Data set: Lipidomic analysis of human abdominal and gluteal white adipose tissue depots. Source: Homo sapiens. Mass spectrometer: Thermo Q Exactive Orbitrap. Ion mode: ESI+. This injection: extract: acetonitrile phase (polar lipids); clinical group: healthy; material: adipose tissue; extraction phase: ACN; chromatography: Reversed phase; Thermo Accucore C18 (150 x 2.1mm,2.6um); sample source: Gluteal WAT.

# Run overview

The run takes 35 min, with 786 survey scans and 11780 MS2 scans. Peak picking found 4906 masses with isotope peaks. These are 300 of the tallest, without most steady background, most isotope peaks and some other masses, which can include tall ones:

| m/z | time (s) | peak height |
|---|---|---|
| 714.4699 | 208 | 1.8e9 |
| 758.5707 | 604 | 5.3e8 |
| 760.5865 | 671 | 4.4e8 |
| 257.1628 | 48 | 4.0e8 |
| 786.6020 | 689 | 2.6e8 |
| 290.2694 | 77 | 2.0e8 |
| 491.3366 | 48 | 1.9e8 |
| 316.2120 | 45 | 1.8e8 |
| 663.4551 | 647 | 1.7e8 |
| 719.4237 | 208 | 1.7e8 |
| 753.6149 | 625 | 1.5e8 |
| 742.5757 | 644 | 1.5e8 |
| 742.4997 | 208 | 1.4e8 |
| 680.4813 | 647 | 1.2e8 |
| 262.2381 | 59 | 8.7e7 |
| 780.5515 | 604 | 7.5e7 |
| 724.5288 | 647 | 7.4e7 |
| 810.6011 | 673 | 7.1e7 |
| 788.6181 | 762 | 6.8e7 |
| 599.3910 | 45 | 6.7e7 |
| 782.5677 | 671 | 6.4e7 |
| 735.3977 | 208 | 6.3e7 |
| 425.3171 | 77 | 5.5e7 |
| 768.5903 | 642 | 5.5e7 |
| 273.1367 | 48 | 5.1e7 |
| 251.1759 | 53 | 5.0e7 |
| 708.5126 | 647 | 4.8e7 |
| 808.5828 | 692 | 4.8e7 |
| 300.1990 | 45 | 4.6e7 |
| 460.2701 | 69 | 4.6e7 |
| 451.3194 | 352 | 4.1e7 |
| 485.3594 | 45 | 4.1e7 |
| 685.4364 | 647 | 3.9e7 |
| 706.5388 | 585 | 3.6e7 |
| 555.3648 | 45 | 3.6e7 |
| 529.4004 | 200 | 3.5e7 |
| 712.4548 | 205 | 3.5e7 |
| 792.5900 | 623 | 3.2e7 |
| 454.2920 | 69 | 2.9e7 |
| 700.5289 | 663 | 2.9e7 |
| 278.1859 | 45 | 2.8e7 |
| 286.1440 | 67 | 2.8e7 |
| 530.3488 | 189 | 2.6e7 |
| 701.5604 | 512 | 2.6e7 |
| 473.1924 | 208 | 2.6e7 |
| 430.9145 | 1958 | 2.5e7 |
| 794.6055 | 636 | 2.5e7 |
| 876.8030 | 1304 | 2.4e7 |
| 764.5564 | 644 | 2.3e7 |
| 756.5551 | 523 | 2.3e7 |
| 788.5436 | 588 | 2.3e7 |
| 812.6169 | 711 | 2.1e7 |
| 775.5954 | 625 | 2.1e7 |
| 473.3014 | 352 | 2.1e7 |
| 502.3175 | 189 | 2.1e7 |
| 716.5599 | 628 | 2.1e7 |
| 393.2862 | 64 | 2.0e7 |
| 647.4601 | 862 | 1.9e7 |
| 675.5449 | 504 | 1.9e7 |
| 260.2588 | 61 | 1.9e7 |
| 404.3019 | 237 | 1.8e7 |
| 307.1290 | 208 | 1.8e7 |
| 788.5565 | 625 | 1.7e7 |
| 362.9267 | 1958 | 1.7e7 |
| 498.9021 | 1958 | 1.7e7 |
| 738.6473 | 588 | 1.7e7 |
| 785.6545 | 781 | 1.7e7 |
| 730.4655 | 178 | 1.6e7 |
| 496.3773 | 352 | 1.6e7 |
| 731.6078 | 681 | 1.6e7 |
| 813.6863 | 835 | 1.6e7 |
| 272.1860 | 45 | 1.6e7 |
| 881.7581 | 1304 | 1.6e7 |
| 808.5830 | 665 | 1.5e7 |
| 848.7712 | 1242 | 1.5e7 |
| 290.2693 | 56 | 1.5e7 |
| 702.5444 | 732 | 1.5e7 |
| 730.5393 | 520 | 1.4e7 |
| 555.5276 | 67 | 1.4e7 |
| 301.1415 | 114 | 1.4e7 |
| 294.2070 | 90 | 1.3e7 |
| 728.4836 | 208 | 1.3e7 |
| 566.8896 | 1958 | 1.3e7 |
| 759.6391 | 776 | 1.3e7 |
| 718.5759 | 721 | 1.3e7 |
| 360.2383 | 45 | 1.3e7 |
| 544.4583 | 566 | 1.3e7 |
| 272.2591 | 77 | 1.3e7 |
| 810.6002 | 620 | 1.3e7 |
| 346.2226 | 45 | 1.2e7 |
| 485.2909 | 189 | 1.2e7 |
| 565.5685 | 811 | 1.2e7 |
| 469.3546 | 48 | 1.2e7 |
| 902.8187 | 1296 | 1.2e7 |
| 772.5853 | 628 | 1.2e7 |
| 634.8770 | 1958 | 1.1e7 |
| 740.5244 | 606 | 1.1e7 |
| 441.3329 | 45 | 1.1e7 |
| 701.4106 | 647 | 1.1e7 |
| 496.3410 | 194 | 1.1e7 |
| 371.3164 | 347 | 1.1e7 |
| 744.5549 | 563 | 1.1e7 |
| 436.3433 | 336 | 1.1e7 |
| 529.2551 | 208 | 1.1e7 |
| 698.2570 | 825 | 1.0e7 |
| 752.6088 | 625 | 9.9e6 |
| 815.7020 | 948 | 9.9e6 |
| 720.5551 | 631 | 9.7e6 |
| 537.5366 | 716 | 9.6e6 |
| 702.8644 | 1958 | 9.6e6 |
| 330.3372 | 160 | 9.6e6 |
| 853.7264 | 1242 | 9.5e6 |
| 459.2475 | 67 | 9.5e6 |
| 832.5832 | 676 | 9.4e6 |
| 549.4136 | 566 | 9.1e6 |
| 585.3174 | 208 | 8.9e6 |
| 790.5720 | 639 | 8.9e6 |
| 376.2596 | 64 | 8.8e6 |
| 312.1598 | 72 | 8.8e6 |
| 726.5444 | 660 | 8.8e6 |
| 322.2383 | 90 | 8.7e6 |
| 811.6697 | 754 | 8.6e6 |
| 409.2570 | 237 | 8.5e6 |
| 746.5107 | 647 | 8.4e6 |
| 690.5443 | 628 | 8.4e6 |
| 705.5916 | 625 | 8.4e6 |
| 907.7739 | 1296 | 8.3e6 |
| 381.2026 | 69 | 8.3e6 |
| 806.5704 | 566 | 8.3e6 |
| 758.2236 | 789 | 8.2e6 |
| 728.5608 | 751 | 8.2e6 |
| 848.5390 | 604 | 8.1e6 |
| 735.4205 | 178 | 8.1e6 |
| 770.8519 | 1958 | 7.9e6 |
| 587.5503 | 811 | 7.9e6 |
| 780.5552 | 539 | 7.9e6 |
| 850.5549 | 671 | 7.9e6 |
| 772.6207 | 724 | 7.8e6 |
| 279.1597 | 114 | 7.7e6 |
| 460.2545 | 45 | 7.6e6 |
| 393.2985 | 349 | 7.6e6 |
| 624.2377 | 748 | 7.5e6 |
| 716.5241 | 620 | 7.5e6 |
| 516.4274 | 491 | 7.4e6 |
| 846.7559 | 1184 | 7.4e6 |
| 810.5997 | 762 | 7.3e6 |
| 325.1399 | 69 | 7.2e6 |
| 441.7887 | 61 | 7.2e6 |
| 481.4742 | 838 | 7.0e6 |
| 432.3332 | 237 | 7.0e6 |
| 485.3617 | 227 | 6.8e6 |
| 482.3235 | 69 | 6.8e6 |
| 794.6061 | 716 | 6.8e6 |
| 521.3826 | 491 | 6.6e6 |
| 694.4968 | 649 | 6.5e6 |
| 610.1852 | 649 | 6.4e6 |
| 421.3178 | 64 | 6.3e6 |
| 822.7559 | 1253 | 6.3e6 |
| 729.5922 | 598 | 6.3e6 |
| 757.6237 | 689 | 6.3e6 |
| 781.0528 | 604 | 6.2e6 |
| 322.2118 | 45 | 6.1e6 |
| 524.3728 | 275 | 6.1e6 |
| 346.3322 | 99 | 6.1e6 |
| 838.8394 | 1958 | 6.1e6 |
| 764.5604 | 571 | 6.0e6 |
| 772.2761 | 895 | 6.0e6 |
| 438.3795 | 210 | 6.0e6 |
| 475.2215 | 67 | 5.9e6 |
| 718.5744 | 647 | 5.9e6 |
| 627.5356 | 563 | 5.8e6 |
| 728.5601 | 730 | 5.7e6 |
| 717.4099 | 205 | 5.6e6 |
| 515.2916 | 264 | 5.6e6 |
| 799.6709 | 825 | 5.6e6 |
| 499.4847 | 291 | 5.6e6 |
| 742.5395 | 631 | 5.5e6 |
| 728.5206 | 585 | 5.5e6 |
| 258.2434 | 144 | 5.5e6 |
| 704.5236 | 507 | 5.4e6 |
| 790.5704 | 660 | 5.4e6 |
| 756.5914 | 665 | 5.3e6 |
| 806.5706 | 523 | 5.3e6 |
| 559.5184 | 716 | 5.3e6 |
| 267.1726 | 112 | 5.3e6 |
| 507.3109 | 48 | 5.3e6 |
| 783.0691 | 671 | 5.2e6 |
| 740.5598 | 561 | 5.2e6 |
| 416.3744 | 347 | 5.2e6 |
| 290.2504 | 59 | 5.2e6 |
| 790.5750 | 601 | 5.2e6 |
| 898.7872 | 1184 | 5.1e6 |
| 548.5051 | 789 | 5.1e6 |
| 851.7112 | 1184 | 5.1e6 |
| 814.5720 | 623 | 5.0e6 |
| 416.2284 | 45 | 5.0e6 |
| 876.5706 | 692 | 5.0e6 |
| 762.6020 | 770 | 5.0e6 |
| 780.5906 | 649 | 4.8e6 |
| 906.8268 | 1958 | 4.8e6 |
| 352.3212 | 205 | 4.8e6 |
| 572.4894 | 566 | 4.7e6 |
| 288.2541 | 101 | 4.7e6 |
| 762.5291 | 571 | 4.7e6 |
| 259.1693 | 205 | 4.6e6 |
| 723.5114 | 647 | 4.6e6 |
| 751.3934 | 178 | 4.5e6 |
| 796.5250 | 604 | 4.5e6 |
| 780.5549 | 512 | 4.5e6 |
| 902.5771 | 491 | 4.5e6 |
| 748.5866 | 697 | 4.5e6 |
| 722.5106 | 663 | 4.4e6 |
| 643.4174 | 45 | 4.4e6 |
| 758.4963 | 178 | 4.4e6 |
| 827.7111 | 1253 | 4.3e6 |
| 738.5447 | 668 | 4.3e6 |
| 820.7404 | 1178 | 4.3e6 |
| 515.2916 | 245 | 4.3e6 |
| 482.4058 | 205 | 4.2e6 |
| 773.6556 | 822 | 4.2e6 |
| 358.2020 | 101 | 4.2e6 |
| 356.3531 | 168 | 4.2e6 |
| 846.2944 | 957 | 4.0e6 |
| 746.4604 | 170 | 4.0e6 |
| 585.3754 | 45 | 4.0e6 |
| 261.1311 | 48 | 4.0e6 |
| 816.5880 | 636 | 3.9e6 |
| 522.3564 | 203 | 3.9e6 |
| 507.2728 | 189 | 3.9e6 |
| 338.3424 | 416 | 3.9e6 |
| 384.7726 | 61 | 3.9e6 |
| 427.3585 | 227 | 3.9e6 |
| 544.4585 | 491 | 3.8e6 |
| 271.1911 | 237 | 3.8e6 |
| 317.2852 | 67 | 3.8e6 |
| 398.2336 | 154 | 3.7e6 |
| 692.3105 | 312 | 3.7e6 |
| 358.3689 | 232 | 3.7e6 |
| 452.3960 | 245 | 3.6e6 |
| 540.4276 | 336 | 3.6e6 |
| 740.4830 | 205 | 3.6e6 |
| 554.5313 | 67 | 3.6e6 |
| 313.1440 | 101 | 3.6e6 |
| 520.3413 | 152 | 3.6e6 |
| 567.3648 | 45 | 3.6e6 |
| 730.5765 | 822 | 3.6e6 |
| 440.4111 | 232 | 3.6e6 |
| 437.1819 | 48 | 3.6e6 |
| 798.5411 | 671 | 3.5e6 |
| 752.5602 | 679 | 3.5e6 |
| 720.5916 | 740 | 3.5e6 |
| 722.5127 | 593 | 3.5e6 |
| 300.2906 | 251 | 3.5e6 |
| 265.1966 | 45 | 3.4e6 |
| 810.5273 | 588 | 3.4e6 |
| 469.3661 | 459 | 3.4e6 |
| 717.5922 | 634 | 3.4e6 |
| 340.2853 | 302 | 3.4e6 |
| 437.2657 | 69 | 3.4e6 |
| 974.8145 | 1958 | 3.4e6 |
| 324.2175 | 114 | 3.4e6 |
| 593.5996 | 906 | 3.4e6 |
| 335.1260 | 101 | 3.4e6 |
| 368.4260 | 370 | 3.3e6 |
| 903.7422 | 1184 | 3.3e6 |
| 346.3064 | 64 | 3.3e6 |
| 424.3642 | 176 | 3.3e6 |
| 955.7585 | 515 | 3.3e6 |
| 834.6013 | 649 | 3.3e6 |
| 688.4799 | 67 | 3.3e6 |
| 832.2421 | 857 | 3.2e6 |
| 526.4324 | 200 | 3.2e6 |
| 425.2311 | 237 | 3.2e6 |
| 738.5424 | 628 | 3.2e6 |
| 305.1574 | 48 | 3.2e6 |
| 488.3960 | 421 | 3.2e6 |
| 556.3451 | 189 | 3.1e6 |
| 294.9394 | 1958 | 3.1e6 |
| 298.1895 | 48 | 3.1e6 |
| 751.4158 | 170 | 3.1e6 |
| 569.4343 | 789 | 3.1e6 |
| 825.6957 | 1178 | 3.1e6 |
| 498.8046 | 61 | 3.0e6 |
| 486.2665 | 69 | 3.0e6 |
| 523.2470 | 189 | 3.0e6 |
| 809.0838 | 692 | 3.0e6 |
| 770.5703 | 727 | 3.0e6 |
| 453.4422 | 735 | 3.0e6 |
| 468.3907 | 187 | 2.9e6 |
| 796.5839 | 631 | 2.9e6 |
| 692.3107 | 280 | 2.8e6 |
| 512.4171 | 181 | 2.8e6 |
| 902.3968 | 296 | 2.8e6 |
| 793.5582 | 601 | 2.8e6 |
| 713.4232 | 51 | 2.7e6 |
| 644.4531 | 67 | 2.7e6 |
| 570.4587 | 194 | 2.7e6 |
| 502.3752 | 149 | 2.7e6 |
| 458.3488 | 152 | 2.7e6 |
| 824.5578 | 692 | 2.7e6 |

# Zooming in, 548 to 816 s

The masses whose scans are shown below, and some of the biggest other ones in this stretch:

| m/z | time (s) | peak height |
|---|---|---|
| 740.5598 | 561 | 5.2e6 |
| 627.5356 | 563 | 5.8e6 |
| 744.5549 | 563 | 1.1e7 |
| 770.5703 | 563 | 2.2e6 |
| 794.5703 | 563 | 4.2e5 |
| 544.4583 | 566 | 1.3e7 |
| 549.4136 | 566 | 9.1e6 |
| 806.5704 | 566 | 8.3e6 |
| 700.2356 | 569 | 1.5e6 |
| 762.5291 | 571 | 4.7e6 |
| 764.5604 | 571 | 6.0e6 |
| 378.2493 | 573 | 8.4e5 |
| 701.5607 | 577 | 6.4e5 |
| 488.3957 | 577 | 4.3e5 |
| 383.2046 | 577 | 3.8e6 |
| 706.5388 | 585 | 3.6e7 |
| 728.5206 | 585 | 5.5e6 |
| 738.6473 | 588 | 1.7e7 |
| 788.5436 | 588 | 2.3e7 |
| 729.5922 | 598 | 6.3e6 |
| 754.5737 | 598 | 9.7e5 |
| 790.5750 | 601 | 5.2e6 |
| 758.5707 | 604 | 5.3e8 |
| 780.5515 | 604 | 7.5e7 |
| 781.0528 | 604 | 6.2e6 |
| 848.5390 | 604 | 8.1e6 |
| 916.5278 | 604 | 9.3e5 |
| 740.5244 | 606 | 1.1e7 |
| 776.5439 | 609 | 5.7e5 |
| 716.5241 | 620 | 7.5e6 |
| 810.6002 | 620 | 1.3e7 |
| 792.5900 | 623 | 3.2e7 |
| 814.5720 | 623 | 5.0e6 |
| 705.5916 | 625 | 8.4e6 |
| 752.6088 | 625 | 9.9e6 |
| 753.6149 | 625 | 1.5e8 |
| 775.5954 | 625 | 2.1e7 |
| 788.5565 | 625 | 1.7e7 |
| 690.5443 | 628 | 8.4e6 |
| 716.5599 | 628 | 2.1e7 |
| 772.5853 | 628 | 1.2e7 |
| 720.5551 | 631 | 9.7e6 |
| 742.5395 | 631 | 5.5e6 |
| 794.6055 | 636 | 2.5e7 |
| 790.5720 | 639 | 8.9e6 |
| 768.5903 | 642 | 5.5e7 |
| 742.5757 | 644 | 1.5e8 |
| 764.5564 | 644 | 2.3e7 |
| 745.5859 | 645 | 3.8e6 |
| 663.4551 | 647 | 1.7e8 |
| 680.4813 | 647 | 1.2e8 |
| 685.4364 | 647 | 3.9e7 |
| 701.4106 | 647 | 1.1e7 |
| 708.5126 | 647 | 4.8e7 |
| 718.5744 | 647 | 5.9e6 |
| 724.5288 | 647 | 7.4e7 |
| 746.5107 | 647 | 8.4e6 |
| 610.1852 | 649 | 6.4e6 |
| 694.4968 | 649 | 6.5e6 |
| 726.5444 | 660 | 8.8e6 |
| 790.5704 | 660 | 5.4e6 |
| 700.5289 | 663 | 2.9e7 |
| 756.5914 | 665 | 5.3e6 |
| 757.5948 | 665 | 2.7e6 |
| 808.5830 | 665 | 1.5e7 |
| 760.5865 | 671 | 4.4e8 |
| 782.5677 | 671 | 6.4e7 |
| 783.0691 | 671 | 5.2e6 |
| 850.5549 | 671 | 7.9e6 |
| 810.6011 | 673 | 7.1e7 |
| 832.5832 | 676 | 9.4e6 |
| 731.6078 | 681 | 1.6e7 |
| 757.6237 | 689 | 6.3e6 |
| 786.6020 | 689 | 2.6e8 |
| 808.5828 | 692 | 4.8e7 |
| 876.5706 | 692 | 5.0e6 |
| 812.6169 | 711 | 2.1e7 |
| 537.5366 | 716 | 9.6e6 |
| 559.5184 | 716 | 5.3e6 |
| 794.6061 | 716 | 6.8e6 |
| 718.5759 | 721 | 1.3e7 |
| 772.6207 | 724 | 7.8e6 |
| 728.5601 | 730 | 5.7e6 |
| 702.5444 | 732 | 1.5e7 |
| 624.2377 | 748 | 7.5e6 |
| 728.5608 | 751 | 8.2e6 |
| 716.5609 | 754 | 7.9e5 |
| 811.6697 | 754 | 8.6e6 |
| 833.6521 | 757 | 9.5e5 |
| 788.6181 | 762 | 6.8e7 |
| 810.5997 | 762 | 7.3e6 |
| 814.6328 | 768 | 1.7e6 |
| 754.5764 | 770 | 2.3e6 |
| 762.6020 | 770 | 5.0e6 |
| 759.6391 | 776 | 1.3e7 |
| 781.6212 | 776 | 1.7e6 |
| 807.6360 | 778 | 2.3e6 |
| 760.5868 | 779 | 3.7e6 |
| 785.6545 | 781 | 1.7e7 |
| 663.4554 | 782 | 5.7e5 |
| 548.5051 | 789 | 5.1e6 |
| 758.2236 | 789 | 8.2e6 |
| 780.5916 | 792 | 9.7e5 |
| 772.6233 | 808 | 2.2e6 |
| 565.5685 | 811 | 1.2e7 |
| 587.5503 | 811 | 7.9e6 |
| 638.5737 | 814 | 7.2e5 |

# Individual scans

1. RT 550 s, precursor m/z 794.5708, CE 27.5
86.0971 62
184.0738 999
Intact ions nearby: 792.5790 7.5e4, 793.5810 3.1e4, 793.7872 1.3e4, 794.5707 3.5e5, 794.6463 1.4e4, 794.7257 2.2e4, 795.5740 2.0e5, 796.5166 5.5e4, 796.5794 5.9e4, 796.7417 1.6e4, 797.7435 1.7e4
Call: Ion formula C45H81NO8P+; adduct and structure open. (p = 1.00). Class: Glycerophospholipids.
Peaks:
184.0738: C5H15NO4P+
86.0971: C5H12N+

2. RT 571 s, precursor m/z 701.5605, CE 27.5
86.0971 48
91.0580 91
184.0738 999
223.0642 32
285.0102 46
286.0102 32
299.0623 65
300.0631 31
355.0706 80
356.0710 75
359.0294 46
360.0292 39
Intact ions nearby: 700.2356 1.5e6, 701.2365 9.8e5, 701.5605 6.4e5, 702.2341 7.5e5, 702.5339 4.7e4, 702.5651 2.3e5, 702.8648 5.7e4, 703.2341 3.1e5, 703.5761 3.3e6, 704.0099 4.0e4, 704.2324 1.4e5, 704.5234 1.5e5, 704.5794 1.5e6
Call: Likely the lipid SM 34:2;O2 (C39H77N2O6P, [M+H]+). (p = 0.89) The spectrum may be mixed.
Peaks:
184.0738: C5H15NO4P+
86.0971: C5H12N+

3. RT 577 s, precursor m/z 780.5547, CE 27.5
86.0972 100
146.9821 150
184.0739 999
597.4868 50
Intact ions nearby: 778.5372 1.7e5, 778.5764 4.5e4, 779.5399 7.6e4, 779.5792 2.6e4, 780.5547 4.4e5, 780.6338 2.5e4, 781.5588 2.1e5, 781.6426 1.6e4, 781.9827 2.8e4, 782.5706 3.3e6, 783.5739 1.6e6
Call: Likely the lipid PC 36:5 (C44H78NO8P, [M+H]+). (p = 0.82).
Peaks:
597.4868: C32H70O7P+
184.0739: C5H15NO4P+
86.0972: C5H12N+

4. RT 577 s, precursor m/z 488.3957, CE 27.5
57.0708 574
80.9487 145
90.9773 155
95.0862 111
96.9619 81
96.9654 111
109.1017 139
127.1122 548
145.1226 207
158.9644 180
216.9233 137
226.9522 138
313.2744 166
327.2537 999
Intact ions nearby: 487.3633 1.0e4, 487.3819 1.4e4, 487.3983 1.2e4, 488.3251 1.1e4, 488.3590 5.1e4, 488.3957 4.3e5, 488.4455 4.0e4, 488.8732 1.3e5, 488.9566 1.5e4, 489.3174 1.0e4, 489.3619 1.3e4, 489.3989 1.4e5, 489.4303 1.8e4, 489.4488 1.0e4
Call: Tentative composition C27H54NO6+.
Peaks:
327.2537: C19H35O4+
313.2744: C19H37O3+
145.1226: C8H17O2+
127.1122: C8H15O+
109.1017: C8H13+
95.0862: C7H11+
57.0708: C4H9+

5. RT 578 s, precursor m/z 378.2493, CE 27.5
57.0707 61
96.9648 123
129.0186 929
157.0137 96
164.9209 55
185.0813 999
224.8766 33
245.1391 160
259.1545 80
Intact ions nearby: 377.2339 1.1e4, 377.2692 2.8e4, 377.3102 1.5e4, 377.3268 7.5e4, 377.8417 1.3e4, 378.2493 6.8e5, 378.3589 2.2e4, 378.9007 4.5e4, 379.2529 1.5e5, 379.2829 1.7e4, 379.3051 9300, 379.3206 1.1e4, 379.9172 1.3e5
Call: Likely Tributyl citrate, CCCCOC(=O)CC(O)(CC(=O)OCCCC)C(=O)OCCCC (C18H32O7, [M+NH4]+). (p = 0.73). Class: Carboxylic acids and derivatives.
Structure candidates for C18H32O7 [M+NH4]+, most likely first:
Tributyl citrate, CCCCOC(=O)CC(O)(CC(=O)OCCCC)C(=O)OCCCC, p=0.73
tris(2-methylpropyl) 2-hydroxypropane-1,2,3-tricarboxylate, CC(C)COC(=O)CC(O)(CC(=O)OCC(C)C)C(=O)OCC(C)C, p=0.05
dibutyl 2-(1-butylperoxyethenyl)-2-hydroxybutanedioate, C=C(OOCCCC)C(O)(CC(=O)OCCCC)C(=O)OCCCC, p=0.03
other, p=0.19
Peaks:
259.1545: C13H23O5+
245.1391: C12H21O5+ (piece *C(O)(CC(=O)OCCCC)C(=O)OCCCC)
185.0813: C9H13O4+
157.0137: C6H5O5+
129.0186: C5H5O4+
57.0707: C4H9+ (piece *CCCC)

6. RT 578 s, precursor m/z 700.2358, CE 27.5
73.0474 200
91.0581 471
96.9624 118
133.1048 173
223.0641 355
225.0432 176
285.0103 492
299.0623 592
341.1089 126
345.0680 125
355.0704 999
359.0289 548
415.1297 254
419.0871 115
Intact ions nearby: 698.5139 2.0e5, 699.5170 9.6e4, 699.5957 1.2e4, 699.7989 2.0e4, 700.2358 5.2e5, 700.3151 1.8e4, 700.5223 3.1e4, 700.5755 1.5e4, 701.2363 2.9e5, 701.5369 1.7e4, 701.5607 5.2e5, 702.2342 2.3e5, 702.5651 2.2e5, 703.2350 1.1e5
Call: Likely siloxane background ion. (p = 0.95)

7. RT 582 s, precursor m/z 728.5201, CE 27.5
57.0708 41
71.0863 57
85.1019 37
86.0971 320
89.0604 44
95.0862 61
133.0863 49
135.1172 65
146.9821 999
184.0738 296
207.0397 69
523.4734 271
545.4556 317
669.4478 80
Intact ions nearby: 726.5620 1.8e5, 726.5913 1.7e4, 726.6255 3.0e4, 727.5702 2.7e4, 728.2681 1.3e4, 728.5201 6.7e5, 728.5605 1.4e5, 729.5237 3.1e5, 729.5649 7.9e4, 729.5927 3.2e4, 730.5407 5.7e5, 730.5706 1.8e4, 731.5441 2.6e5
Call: Likely formula C38H76NO8P ([M+Na]+, ion C38H76NNaO8P+). (p = 0.91). Class: Glycerophospholipids.
Peaks:
669.4478: C35H67NaO8P+
545.4556: C33H62NaO4+
207.0397: C5H13NaO5P+
146.9821: C2H5NaO4P+
135.1172: C10H15+
95.0862: C7H11+
86.0971: C5H12N+
71.0863: C5H11+
57.0708: C4H9+

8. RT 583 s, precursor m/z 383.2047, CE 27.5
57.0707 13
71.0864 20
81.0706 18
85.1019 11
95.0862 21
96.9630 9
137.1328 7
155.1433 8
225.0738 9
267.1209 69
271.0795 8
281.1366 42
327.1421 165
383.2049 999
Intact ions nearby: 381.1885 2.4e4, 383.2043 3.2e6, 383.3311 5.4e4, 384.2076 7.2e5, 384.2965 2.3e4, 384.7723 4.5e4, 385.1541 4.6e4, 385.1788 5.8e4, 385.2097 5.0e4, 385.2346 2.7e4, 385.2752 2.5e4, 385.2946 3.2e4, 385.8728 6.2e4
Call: Likely Tributyl citrate, CCCCOC(=O)CC(O)(CC(=O)OCCCC)C(=O)OCCCC (C18H32O7, [M+Na]+). (p = 0.88).
Structure candidates for C18H32O7 [M+Na]+, most likely first:
Tributyl citrate, CCCCOC(=O)CC(O)(CC(=O)OCCCC)C(=O)OCCCC, p=0.88
tris(2-methylpropyl) 2-hydroxypropane-1,2,3-tricarboxylate, CC(C)COC(=O)CC(O)(CC(=O)OCC(C)C)C(=O)OCC(C)C, p=0.06
other, p=0.06
Peaks:
383.2049: C18H32NaO7+ (precursor)
327.1421: C14H24NaO7+
281.1366: C13H22NaO5+
271.0795: C10H16NaO7+
267.1209: C12H20NaO5+
225.0738: C9H14NaO5+
155.1433: C10H19O+
137.1328: C10H17+
95.0862: C7H11+
85.1019: C6H13+
81.0706: C6H9+
71.0864: C5H11+
57.0707: C4H9+ (piece *CCCC)

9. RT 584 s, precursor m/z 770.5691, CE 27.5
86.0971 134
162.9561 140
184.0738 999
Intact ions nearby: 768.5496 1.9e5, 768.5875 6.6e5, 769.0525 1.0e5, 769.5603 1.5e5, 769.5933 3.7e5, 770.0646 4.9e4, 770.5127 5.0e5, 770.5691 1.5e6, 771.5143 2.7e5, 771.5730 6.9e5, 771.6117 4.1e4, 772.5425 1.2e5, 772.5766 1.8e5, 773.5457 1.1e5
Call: Tentative composition C43H81NO8P+. (p = 0.81).
Peaks:
184.0738: C5H15NO4P+
86.0971: C5H12N+

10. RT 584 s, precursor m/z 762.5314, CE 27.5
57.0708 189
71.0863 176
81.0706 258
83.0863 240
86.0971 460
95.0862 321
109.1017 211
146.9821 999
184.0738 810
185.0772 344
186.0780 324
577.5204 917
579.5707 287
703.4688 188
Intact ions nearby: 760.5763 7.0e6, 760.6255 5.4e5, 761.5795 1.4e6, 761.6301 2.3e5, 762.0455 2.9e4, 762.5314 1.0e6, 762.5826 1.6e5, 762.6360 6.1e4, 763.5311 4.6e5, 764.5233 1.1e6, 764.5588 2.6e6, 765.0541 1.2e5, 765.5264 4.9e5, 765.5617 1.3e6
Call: Tentative composition C40H77NO10P+. (p = 0.76). Class: Glycerophospholipids. This scan alone may not settle the call.
Peaks:
577.5204: C37H69O4+
184.0738: C5H15NO4P+
109.1017: C8H13+
95.0862: C7H11+
86.0971: C5H12N+
83.0863: C6H11+
81.0706: C6H9+
71.0863: C5H11+
57.0708: C4H9+

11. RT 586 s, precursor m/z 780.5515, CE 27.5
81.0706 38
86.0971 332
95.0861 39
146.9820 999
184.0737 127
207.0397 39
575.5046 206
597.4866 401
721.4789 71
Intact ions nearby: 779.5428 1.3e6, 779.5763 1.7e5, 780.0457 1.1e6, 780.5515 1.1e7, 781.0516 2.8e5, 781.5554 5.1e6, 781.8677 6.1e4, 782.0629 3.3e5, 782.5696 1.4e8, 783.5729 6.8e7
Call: Tentative composition C42H80NNaO8P+. (p = 0.90). Class: Glycerophospholipids.
Peaks:
721.4789: C39H71NaO8P+
146.9820: C2H5NaO4P+
86.0971: C5H12N+

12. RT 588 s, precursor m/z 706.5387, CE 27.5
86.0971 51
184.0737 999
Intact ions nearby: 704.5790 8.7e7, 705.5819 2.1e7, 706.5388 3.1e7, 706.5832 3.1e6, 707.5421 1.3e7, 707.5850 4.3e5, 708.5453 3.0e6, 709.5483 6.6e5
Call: Appears at about the same time as scan 7, and the two masses fit one molecule, C38H76NO8P, as [M+Na]+ there and [M+H]+ here. phosphatidylcholine; PC 30:0; C38H76NO8P; [M+H]+.
Peaks:
184.0737: C5H15NO4P+
86.0971: C5H12N+

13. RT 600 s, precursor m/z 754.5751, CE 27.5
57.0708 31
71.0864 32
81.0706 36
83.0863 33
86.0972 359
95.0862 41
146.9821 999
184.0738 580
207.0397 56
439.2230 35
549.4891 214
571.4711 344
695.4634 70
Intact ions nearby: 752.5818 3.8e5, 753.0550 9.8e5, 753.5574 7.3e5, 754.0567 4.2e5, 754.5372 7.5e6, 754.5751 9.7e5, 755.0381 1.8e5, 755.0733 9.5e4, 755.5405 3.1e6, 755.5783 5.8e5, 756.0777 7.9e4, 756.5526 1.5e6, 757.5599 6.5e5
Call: Fragments with one fitting formula: 86.0972 C5H12N+. Candidate ion formulas, none certain: C41H82NNaO7P+, score 0.15. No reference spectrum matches. The spectrum may be mixed.

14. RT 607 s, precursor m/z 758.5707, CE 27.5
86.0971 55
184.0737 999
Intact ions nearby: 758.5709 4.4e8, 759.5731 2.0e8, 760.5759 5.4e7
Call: This mass peaks at the same time as that of scan 11, and the two masses fit one molecule, C42H80NO8P, as [M+Na]+ there and [M+H]+ here. [M+H]+ of PC 34:2, C42H80NO8P. (p = 0.99).
Peaks:
184.0737: C5H15NO4P+
86.0971: C5H12N+

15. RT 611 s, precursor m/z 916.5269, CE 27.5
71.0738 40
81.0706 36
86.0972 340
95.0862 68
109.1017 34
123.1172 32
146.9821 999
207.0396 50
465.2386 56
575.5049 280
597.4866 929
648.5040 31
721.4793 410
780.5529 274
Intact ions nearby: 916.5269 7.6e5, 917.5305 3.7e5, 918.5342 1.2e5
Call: Fragments with one fitting formula: 95.0862 C7H11+, 86.0972 C5H12N+. No confident formula. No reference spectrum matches.

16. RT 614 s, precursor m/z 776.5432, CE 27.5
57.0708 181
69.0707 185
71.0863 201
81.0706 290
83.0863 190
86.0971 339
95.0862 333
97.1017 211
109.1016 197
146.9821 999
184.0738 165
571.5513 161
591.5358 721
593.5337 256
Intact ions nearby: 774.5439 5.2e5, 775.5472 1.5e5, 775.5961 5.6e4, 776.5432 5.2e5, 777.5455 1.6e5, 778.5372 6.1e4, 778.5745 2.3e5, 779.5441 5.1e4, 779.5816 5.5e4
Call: Fragments with one fitting formula: 109.1016 C8H13+, 97.1017 C7H13+, 95.0862 C7H11+, 86.0971 C5H12N+, 83.0863 C6H11+, 81.0706 C6H9+, 71.0863 C5H11+, 69.0707 C5H9+. No confident formula. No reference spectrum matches.

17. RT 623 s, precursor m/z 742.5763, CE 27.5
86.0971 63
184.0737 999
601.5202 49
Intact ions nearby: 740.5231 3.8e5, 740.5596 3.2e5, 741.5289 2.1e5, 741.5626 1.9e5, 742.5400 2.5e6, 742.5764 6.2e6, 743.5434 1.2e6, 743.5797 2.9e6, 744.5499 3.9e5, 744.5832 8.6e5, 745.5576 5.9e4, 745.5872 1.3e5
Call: Level 3: PC O-34:3 | C42H80NO7P | [M+H]+. Only the total of carbons and double bonds is known.
Peaks:
601.5202: C39H69O4+
184.0737: C5H15NO4P+
86.0971: C5H12N+

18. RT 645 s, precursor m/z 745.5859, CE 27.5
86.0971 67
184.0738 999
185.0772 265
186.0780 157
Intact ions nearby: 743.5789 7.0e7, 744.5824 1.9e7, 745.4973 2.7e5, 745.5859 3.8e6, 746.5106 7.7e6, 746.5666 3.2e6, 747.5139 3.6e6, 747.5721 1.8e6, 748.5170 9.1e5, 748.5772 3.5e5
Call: Tentative composition C41H82N2O7P+. This spectrum alone may not be enough to confirm it. (p = 0.79).
Peaks:
184.0738: C5H15NO4P+
86.0971: C5H12N+

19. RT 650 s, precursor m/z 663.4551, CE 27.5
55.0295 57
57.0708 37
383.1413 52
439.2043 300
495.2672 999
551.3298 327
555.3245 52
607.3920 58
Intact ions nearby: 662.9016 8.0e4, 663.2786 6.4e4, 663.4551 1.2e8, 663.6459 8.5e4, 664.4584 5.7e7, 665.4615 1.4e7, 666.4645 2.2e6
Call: Tris(2,4-di-tert-butylphenyl)phosphate, C42H63O4P, [M+H]+, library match (level 2). SMILES CC(C)(C)c1ccc(OP(=O)(Oc2ccc(C(C)(C)C)cc2C(C)(C)C)Oc2ccc(C(C)(C)C)cc2C(C)(C)C)c(C(C)(C)C)c1.
Peaks:
607.3920: C38H56O4P+
551.3298: C34H48O4P+
495.2672: C30H40O4P+
439.2043: C26H32O4P+
383.1413: C22H24O4P+

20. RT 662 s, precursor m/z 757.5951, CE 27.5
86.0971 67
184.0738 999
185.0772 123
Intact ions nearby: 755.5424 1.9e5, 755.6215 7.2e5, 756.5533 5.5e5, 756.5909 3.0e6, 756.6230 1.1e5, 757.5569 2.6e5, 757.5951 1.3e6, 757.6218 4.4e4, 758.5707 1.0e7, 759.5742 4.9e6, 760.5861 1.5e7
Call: Tentative composition C43H83NO7P+.

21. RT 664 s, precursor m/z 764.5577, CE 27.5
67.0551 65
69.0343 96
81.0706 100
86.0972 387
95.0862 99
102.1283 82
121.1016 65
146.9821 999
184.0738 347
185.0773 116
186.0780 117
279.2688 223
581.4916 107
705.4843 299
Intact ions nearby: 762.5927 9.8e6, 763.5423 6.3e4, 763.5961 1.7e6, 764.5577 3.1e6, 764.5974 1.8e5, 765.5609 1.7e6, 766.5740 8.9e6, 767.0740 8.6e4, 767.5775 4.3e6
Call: This mass peaks at the same time as that of scan 17, and together they fit one molecule, C42H80NO7P, as [M+H]+ there and [M+Na]+ here. The ion is then C42H80NNaO7P+.
Peaks:
705.4843: C39H71NaO7P+
279.2688: C19H35O+
146.9821: C2H5NaO4P+
121.1016: C9H13+
102.1283: C6H16N+
95.0862: C7H11+
86.0972: C5H12N+
81.0706: C6H9+
69.0343: C4H5O+
67.0551: C5H7+

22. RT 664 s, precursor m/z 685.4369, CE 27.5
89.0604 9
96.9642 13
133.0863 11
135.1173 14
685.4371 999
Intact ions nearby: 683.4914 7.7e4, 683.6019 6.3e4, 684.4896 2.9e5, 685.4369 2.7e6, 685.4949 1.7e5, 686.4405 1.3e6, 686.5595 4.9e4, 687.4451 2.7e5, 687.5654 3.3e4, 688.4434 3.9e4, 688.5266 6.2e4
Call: This mass peaks at the same time as that of scan 19, and the two masses fit one molecule, C42H63O4P, as [M+H]+ there and [M+Na]+ here. That would make the ion C42H63NaO4P+.

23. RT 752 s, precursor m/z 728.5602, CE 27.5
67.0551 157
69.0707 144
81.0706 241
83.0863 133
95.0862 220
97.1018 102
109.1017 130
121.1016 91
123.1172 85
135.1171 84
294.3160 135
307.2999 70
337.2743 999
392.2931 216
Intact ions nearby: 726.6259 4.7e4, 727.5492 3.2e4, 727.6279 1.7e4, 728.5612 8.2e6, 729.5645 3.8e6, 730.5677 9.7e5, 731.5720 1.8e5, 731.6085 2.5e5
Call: Ion formula C41H79NO7P+; adduct and structure open. (p = 1.00). Class: Glycerophospholipids.
Peaks:
392.2931: C20H43NO4P+
337.2743: C21H37O3+
307.2999: C21H39O+
294.3160: C20H40N+
135.1171: C10H15+
123.1172: C9H15+
121.1016: C9H13+
109.1017: C8H13+
97.1018: C7H13+
95.0862: C7H11+
83.0863: C6H11+
81.0706: C6H9+
69.0707: C5H9+
67.0551: C5H7+

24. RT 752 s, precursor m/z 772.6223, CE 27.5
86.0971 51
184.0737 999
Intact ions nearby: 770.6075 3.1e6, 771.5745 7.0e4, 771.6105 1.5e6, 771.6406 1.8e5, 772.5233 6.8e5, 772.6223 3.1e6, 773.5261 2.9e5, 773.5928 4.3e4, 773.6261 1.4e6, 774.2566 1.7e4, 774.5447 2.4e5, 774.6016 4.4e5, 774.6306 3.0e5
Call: ether phosphatidylcholine; PC O-36:2; C44H86NO7P; [M+H]+.
Peaks:
184.0737: C5H15NO4P+
86.0971: C5H12N+

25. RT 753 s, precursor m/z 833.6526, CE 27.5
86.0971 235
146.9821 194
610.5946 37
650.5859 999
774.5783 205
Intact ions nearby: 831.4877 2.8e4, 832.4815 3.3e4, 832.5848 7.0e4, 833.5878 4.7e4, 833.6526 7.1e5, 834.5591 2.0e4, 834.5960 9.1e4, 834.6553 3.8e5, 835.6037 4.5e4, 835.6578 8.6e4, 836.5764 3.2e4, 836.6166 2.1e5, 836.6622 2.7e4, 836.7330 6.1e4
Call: Likely formula C47H91N2O6P ([M+Na]+, ion C47H91N2NaO6P+). (p = 0.99).
Peaks:
774.5783: C44H82NNaO6P+
146.9821: C2H5NaO4P+
86.0971: C5H12N+

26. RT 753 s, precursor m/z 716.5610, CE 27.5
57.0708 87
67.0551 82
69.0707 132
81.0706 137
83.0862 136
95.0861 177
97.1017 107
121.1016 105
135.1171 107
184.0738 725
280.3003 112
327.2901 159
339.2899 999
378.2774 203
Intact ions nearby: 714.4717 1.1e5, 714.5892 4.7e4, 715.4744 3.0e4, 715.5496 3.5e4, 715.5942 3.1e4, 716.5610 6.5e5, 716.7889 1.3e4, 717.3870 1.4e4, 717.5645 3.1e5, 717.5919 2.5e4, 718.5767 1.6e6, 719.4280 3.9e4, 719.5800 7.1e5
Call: ether phosphatidylcholine; PC O-32:2; C40H78NO7P; [M+H]+.
Peaks:
378.2774: C19H41NO4P+
339.2899: C21H39O3+
327.2901: C20H39O3+
280.3003: C19H38N+
184.0738: C5H15NO4P+
135.1171: C10H15+
121.1016: C9H13+
97.1017: C7H13+
95.0861: C7H11+
83.0862: C6H11+
81.0706: C6H9+
69.0707: C5H9+
67.0551: C5H7+
57.0708: C4H9+

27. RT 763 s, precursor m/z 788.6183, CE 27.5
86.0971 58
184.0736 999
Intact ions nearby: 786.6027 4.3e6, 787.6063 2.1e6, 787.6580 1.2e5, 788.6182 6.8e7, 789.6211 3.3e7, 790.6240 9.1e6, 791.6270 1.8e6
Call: [M+H]+ of PC 36:1, C44H86NO8P. (p = 0.95).
Peaks:
184.0736: C5H15NO4P+
86.0971: C5H12N+

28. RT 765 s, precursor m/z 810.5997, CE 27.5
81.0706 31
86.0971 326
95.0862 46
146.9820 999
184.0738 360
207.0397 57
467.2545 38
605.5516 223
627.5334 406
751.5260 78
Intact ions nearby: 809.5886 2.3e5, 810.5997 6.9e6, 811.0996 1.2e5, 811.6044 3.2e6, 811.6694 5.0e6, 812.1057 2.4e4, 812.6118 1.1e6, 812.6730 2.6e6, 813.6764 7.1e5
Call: Comes out with scan 27, and the two masses fit one molecule, C44H86NO8P, as [M+H]+ there and [M+Na]+ here. [M+Na]+ of PC 36:1, C44H86NO8P. Another ion of the same compound would help confirm this. (p = 0.92).
Peaks:
751.5260: C41H77NaO8P+
627.5334: C39H72NaO4+
207.0397: C5H13NaO5P+
146.9820: C2H5NaO4P+
95.0862: C7H11+
86.0971: C5H12N+

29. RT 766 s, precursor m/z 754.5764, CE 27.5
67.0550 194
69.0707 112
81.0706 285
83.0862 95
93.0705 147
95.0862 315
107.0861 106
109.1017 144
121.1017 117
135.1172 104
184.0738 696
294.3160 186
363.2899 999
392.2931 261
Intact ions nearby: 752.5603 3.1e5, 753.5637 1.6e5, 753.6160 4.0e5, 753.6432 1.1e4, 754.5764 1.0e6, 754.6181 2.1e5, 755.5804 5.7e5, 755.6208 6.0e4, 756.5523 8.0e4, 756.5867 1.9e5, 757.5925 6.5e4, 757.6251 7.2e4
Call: Ion formula C43H81NO7P+; adduct and structure open. (p = 1.00). Class: Glycerophospholipids.
Peaks:
392.2931: C20H43NO4P+
363.2899: C23H39O3+
294.3160: C20H40N+
184.0738: C5H15NO4P+
135.1172: C10H15+
121.1017: C9H13+
109.1017: C8H13+
107.0861: C8H11+
95.0862: C7H11+
93.0705: C7H9+
83.0862: C6H11+
81.0706: C6H9+
69.0707: C5H9+
67.0550: C5H7+

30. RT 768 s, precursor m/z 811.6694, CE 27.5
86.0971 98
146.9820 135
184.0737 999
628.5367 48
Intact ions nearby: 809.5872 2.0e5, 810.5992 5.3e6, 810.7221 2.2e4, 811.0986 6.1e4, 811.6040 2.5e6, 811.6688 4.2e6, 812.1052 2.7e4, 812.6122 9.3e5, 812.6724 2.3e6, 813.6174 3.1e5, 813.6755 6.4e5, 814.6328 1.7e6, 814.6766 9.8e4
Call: This mass peaks at the same time as that of scan 25, and the two masses fit one molecule, C47H91N2O6P, as [M+Na]+ there and [M+H]+ here. [M+H]+ of SM 42:3;O2, C47H91N2O6P. (p = 0.99).
Peaks:
184.0737: C5H15NO4P+
86.0971: C5H12N+

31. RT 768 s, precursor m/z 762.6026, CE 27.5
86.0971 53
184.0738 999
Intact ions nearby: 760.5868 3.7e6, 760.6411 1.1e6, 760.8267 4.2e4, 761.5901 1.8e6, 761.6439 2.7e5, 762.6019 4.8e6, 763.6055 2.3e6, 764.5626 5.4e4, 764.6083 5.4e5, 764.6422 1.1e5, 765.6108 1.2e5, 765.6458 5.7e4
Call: Lipid: PC 34:0 (C42H84NO8P, [M+H]+). Only the total of carbons and double bonds is known.
Peaks:
184.0738: C5H15NO4P+
86.0971: C5H12N+

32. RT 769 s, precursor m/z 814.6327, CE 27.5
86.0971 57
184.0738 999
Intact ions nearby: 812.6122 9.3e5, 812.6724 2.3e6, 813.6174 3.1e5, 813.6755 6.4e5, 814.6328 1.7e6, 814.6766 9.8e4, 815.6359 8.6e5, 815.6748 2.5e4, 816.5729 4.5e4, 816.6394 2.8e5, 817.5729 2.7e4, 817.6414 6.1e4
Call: Fragments are those of a phosphatidylcholine. Mass fits PC 38:2, C46H88NO8P, as [M+H]+.
Peaks:
184.0738: C5H15NO4P+
86.0971: C5H12N+

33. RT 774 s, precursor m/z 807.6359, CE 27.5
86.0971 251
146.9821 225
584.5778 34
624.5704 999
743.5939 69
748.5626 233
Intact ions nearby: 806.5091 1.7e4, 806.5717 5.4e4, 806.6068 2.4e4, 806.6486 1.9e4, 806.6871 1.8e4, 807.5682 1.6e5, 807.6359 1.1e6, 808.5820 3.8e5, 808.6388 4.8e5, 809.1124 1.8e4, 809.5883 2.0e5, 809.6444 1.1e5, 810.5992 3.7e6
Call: [M+Na]+ of SM 40:2;O2, C45H89N2O6P. (p = 0.93).
Peaks:
748.5626: C42H80NNaO6P+
624.5704: C40H75NNaO2+
146.9821: C2H5NaO4P+
86.0971: C5H12N+

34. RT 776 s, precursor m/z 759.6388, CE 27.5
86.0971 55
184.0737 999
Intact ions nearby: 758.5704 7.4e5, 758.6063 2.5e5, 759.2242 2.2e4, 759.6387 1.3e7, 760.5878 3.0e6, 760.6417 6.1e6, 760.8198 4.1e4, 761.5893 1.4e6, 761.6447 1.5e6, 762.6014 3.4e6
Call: [M+H]+ of SM 38:1;O2, C43H87N2O6P (rule-based lipid annotation).
Peaks:
184.0737: C5H15NO4P+
86.0971: C5H12N+

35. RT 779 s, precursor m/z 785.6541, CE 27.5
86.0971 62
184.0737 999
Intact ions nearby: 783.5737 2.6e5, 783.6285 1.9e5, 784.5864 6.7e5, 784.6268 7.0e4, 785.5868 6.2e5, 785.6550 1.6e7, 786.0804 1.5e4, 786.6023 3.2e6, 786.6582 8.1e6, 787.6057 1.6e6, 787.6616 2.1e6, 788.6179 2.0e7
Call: Elutes with scan 33, and the two masses fit one molecule, C45H89N2O6P, as [M+Na]+ there and [M+H]+ here. Fragments are those of a sphingomyelin. Mass fits SM 40:2;O2, C45H89N2O6P, as [M+H]+.
Peaks:
184.0737: C5H15NO4P+
86.0971: C5H12N+

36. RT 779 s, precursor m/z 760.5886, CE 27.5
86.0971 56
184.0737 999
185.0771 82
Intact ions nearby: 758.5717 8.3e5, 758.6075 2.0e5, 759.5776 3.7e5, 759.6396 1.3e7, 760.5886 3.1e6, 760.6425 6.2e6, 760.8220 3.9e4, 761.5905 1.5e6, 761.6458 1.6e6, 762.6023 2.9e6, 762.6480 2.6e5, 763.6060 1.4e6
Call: Likely formula C42H82NO8P ([M+H]+, ion C42H83NO8P+). (p = 0.94). Class: Glycerophospholipids.
Peaks:
184.0737: C5H15NO4P+
86.0971: C5H12N+

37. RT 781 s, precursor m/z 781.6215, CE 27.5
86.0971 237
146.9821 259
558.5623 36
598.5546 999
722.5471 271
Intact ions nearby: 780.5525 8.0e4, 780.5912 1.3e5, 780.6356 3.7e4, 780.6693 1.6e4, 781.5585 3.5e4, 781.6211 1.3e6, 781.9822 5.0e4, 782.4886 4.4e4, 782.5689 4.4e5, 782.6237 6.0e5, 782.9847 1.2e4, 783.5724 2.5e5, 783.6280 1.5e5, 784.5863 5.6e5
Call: Comes out with scan 34, and the two masses fit one molecule, C43H87N2O6P, as [M+H]+ there and [M+Na]+ here. That would make the ion C43H87N2NaO6P+.
Peaks:
722.5471: C40H78NNaO6P+
598.5546: C38H73NNaO2+
146.9821: C2H5NaO4P+
86.0971: C5H12N+

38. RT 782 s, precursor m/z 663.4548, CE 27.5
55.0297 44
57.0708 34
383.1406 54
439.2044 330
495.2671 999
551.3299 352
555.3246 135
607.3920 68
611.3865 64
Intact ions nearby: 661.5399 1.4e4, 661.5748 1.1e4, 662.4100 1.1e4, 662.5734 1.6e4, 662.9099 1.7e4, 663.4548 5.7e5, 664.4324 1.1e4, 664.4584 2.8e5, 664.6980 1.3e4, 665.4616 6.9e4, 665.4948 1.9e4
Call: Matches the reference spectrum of Tris(2,4-di-tert-butylphenyl)phosphate. Formula C42H63O4P, ion [M+H]+, structure CC(C)(C)c1ccc(OP(=O)(Oc2ccc(C(C)(C)C)cc2C(C)(C)C)Oc2ccc(C(C)(C)C)cc2C(C)(C)C)c(C(C)(C)C)c1.
Peaks:
607.3920: C38H56O4P+
551.3299: C34H48O4P+
495.2671: C30H40O4P+
439.2044: C26H32O4P+

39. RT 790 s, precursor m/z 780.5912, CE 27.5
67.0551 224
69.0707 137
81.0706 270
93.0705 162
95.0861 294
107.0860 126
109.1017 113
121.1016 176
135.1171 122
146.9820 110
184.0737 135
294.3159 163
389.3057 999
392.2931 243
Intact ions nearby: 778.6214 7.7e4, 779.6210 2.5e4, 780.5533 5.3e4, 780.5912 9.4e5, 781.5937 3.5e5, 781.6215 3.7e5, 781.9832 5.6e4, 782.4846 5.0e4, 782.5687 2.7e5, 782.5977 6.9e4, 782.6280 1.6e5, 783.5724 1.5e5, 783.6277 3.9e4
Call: Ion formula C45H83NO7P+; adduct and structure open. (p = 1.00).
Peaks:
392.2931: C20H43NO4P+
389.3057: C25H41O3+
294.3159: C20H40N+
184.0737: C5H15NO4P+
135.1171: C10H15+
121.1016: C9H13+
109.1017: C8H13+
107.0860: C8H11+
95.0861: C7H11+
93.0705: C7H9+
81.0706: C6H9+
69.0707: C5H9+
67.0551: C5H7+

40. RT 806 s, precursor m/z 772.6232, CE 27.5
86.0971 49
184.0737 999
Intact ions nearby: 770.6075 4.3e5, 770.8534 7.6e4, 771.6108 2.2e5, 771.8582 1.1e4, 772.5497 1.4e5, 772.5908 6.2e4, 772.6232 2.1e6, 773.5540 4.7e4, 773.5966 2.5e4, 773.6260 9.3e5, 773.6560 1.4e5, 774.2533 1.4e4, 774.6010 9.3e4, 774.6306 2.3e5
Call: [M+H]+ of PC O-36:2, C44H86NO7P. (p = 0.97).
Peaks:
184.0737: C5H15NO4P+
86.0971: C5H12N+

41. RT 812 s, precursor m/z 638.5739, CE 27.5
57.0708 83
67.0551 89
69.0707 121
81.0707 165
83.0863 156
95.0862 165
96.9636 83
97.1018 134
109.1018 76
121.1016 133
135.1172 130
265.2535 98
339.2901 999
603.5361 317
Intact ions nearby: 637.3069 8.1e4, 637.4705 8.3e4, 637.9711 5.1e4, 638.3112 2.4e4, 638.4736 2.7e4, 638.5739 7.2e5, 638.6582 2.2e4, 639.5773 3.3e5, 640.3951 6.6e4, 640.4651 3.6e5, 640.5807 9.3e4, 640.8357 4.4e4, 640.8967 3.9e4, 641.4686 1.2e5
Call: Fragments are those of a diacylglycerol. Mass fits DG 18:1_18:1, C39H72O5, as [M+NH4]+.
Peaks:
603.5361: C39H71O4+
339.2901: C21H39O3+
265.2535: C18H33O+
135.1172: C10H15+
121.1016: C9H13+
109.1018: C8H13+
97.1018: C7H13+
95.0862: C7H11+
83.0863: C6H11+
81.0707: C6H9+
69.0707: C5H9+
67.0551: C5H7+
57.0708: C4H9+

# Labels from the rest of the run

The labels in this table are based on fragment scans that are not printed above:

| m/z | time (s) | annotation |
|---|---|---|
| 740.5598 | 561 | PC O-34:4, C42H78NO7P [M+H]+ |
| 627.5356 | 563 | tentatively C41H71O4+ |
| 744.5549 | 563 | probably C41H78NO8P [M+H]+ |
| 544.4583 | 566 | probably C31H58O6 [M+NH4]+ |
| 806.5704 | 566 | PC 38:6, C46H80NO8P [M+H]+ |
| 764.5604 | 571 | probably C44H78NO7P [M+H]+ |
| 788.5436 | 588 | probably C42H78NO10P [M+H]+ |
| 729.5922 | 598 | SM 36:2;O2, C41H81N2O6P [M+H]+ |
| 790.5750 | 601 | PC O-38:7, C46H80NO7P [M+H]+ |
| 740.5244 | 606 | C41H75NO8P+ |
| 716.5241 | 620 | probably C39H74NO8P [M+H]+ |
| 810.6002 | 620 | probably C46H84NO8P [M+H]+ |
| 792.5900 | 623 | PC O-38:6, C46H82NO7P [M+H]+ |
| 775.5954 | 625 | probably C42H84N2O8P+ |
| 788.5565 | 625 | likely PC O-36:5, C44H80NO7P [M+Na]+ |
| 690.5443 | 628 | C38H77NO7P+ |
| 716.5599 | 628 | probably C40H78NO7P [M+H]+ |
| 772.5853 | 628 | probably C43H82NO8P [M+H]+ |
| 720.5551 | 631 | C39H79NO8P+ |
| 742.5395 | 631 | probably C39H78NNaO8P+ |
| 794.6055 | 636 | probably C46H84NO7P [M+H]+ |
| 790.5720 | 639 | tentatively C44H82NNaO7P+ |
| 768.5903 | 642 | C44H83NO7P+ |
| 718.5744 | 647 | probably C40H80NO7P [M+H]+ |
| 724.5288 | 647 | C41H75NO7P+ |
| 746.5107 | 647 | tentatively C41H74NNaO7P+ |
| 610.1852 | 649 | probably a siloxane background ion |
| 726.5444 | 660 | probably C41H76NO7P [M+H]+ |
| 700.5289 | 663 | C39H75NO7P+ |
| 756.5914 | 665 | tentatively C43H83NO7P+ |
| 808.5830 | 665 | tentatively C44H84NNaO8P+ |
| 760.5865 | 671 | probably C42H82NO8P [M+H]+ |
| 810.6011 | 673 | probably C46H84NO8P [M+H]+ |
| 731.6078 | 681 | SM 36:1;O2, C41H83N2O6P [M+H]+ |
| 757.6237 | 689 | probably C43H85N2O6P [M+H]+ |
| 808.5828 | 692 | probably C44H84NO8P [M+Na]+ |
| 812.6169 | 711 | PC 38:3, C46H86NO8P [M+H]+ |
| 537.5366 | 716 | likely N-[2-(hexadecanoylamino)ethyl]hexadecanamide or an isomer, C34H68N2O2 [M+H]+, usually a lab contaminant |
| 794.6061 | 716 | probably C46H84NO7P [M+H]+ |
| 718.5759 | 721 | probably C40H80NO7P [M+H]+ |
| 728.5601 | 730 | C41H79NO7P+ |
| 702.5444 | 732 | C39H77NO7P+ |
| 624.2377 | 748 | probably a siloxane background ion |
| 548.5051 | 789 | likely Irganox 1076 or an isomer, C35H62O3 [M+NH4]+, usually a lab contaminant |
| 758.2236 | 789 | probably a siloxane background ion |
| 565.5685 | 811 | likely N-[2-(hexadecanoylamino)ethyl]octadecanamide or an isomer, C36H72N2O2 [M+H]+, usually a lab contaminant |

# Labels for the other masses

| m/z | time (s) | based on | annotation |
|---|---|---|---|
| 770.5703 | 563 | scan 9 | tentatively C43H81NO8P+ |
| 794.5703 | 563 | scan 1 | C45H81NO8P+ |
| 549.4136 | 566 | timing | probably [M+Na]+ of the molecule that gives 544.4583 (C31H58O6) |
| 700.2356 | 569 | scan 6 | probably a siloxane background ion |
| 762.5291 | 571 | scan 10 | tentatively C40H77NO10P+ |
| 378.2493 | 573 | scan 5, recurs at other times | likely Tributyl citrate, C18H32O7 [M+NH4]+, usually a lab contaminant (perhaps background, or a peak's tail) |
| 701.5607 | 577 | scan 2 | likely SM 34:2;O2, C39H77N2O6P [M+H]+ (the spectrum may be mixed) |
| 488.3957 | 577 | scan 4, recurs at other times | tentatively C27H54NO6+ (perhaps background, or a peak's tail) |
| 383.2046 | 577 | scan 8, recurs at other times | likely Tributyl citrate, C18H32O7 [M+Na]+, usually a lab contaminant (perhaps background, or a peak's tail) |
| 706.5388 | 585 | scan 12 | PC 30:0, C38H76NO8P [M+H]+ |
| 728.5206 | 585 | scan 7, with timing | probably [M+Na]+ of the molecule that gives 706.5388 (PC 30:0) |
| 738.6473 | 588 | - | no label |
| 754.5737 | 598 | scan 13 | no label |
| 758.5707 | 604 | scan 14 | PC 34:2, C42H80NO8P [M+H]+ |
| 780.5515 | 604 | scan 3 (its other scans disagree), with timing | likely PC 36:5, C44H78NO8P [M+H]+, though it may just be [M+Na]+ of the molecule that gives 758.5707 (PC 34:2) |
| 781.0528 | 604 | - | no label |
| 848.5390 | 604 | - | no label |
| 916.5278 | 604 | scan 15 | no label |
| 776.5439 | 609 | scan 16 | no label |
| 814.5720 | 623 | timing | probably [M+Na]+ of the molecule that gives 792.5900 (PC O-38:6) |
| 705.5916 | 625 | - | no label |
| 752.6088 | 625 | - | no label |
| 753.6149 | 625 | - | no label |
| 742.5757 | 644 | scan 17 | PC O-34:3, C42H80NO7P [M+H]+ |
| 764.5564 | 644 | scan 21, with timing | probably [M+Na]+ of the molecule that gives 742.5757 (PC O-34:3) |
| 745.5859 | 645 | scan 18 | tentatively C41H82N2O7P+ |
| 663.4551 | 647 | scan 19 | putatively Tris(2,4-di-tert-butylphenyl)phosphate, C42H63O4P [M+H]+, usually a lab contaminant |
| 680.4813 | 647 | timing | probably [M+NH4]+ of the molecule that gives 663.4551 (putatively Tris(2,4-di-tert-butylphenyl)phosphate), usually a lab contaminant |
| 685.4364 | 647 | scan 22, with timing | probably [M+Na]+ of the molecule that gives 663.4551 (putatively Tris(2,4-di-tert-butylphenyl)phosphate), usually a lab contaminant |
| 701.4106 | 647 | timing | probably [M+K]+ of the molecule that gives 663.4551 (putatively Tris(2,4-di-tert-butylphenyl)phosphate), usually a lab contaminant |
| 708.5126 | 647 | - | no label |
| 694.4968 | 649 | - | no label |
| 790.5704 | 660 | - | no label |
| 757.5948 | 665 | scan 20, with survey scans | probably an isotope peak of 756.5914 |
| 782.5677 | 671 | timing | probably [M+Na]+ of the molecule that gives 760.5865 (C42H82NO8P) |
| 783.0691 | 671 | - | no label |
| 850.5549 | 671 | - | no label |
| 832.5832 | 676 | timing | probably [M+Na]+ of the molecule that gives 810.6011 (C46H84NO8P) |
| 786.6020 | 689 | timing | probably [M+H]+ of the molecule that gives 808.5828 (C44H84NO8P) |
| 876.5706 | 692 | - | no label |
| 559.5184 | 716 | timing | probably [M+Na]+ of the molecule that gives 537.5366 (likely N-[2-(hexadecanoylamino)ethyl]hexadecanamide or an isomer), usually a lab contaminant |
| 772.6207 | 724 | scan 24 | PC O-36:2, C44H86NO7P [M+H]+ |
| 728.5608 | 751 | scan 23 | C41H79NO7P+ |
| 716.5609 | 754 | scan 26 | PC O-32:2, C40H78NO7P [M+H]+ |
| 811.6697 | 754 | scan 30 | SM 42:3;O2, C47H91N2O6P [M+H]+ |
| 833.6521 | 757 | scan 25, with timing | probably [M+Na]+ of the molecule that gives 811.6697 (SM 42:3;O2) |
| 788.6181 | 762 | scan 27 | PC 36:1, C44H86NO8P [M+H]+ |
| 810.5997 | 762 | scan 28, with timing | probably [M+Na]+ of the molecule that gives 788.6181 (PC 36:1) |
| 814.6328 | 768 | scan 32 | PC 38:2, C46H88NO8P [M+H]+ |
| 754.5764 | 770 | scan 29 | C43H81NO7P+ |
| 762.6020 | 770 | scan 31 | PC 34:0, C42H84NO8P [M+H]+ |
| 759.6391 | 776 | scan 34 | SM 38:1;O2, C43H87N2O6P [M+H]+ |
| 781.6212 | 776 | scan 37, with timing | probably [M+Na]+ of the molecule that gives 759.6391 (SM 38:1;O2) |
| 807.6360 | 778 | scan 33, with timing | probably [M+Na]+ of the molecule that gives 785.6545 (SM 40:2;O2) |
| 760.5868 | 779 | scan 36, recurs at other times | probably C42H82NO8P [M+H]+ (perhaps background, or a peak's tail) |
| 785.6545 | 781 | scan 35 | SM 40:2;O2, C45H89N2O6P [M+H]+ |
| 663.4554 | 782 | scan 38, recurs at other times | putatively Tris(2,4-di-tert-butylphenyl)phosphate, C42H63O4P [M+H]+, usually a lab contaminant (perhaps background, or a peak's tail) |
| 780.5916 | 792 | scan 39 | C45H83NO7P+ |
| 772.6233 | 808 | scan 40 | PC O-36:2, C44H86NO7P [M+H]+ |
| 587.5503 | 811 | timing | probably [M+Na]+ of the molecule that gives 565.5685 (likely N-[2-(hexadecanoylamino)ethyl]octadecanamide or an isomer), usually a lab contaminant |
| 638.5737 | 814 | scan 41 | DG 18:1_18:1, C39H72O5 [M+NH4]+ |

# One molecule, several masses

- At 566 s, 2 masses probably come from one molecule, C31H58O6: 544.4583 [M+NH4]+ and 549.4136 [M+Na]+.
- At 585 s, 2 masses probably come from one molecule, PC 30:0 (C38H76NO8P): 706.5388 [M+H]+ and 728.5206 [M+Na]+.
- At 623 s, 2 masses probably come from one molecule, PC O-38:6 (C46H82NO7P): 792.5900 [M+H]+ and 814.5720 [M+Na]+.
- At 644 s, 2 masses probably come from one molecule, PC O-34:3 (C42H80NO7P): 742.5757 [M+H]+ and 764.5564 [M+Na]+.
- At 647 s, 4 masses probably come from one molecule, putatively Tris(2,4-di-tert-butylphenyl)phosphate (C42H63O4P), usually a lab contaminant: 663.4551 [M+H]+, 685.4364 [M+Na]+, 680.4813 [M+NH4]+ and 701.4106 [M+K]+.
- At 671 s, 2 masses probably come from one molecule, C42H82NO8P: 760.5865 [M+H]+ and 782.5677 [M+Na]+.
- At 673 s, 2 masses probably come from one molecule, C46H84NO8P: 810.6011 [M+H]+ and 832.5832 [M+Na]+.
- At 692 s, 2 masses probably come from one molecule, C44H84NO8P: 808.5828 [M+Na]+ and 786.6020 [M+H]+.
- At 716 s, 2 masses probably come from one molecule, likely N-[2-(hexadecanoylamino)ethyl]hexadecanamide or an isomer (C34H68N2O2), usually a lab contaminant: 537.5366 [M+H]+ and 559.5184 [M+Na]+.
- At 754 s, 2 masses probably come from one molecule, SM 42:3;O2 (C47H91N2O6P): 811.6697 [M+H]+ and 833.6521 [M+Na]+.
- At 762 s, 2 masses probably come from one molecule, PC 36:1 (C44H86NO8P): 788.6181 [M+H]+ and 810.5997 [M+Na]+.
- At 776 s, 2 masses probably come from one molecule, SM 38:1;O2 (C43H87N2O6P): 759.6391 [M+H]+ and 781.6212 [M+Na]+.
- At 781 s, 2 masses probably come from one molecule, SM 40:2;O2 (C45H89N2O6P): 785.6545 [M+H]+ and 807.6360 [M+Na]+.
- At 811 s, 2 masses probably come from one molecule, likely N-[2-(hexadecanoylamino)ethyl]octadecanamide or an isomer (C36H72N2O2), usually a lab contaminant: 565.5685 [M+H]+ and 587.5503 [M+Na]+.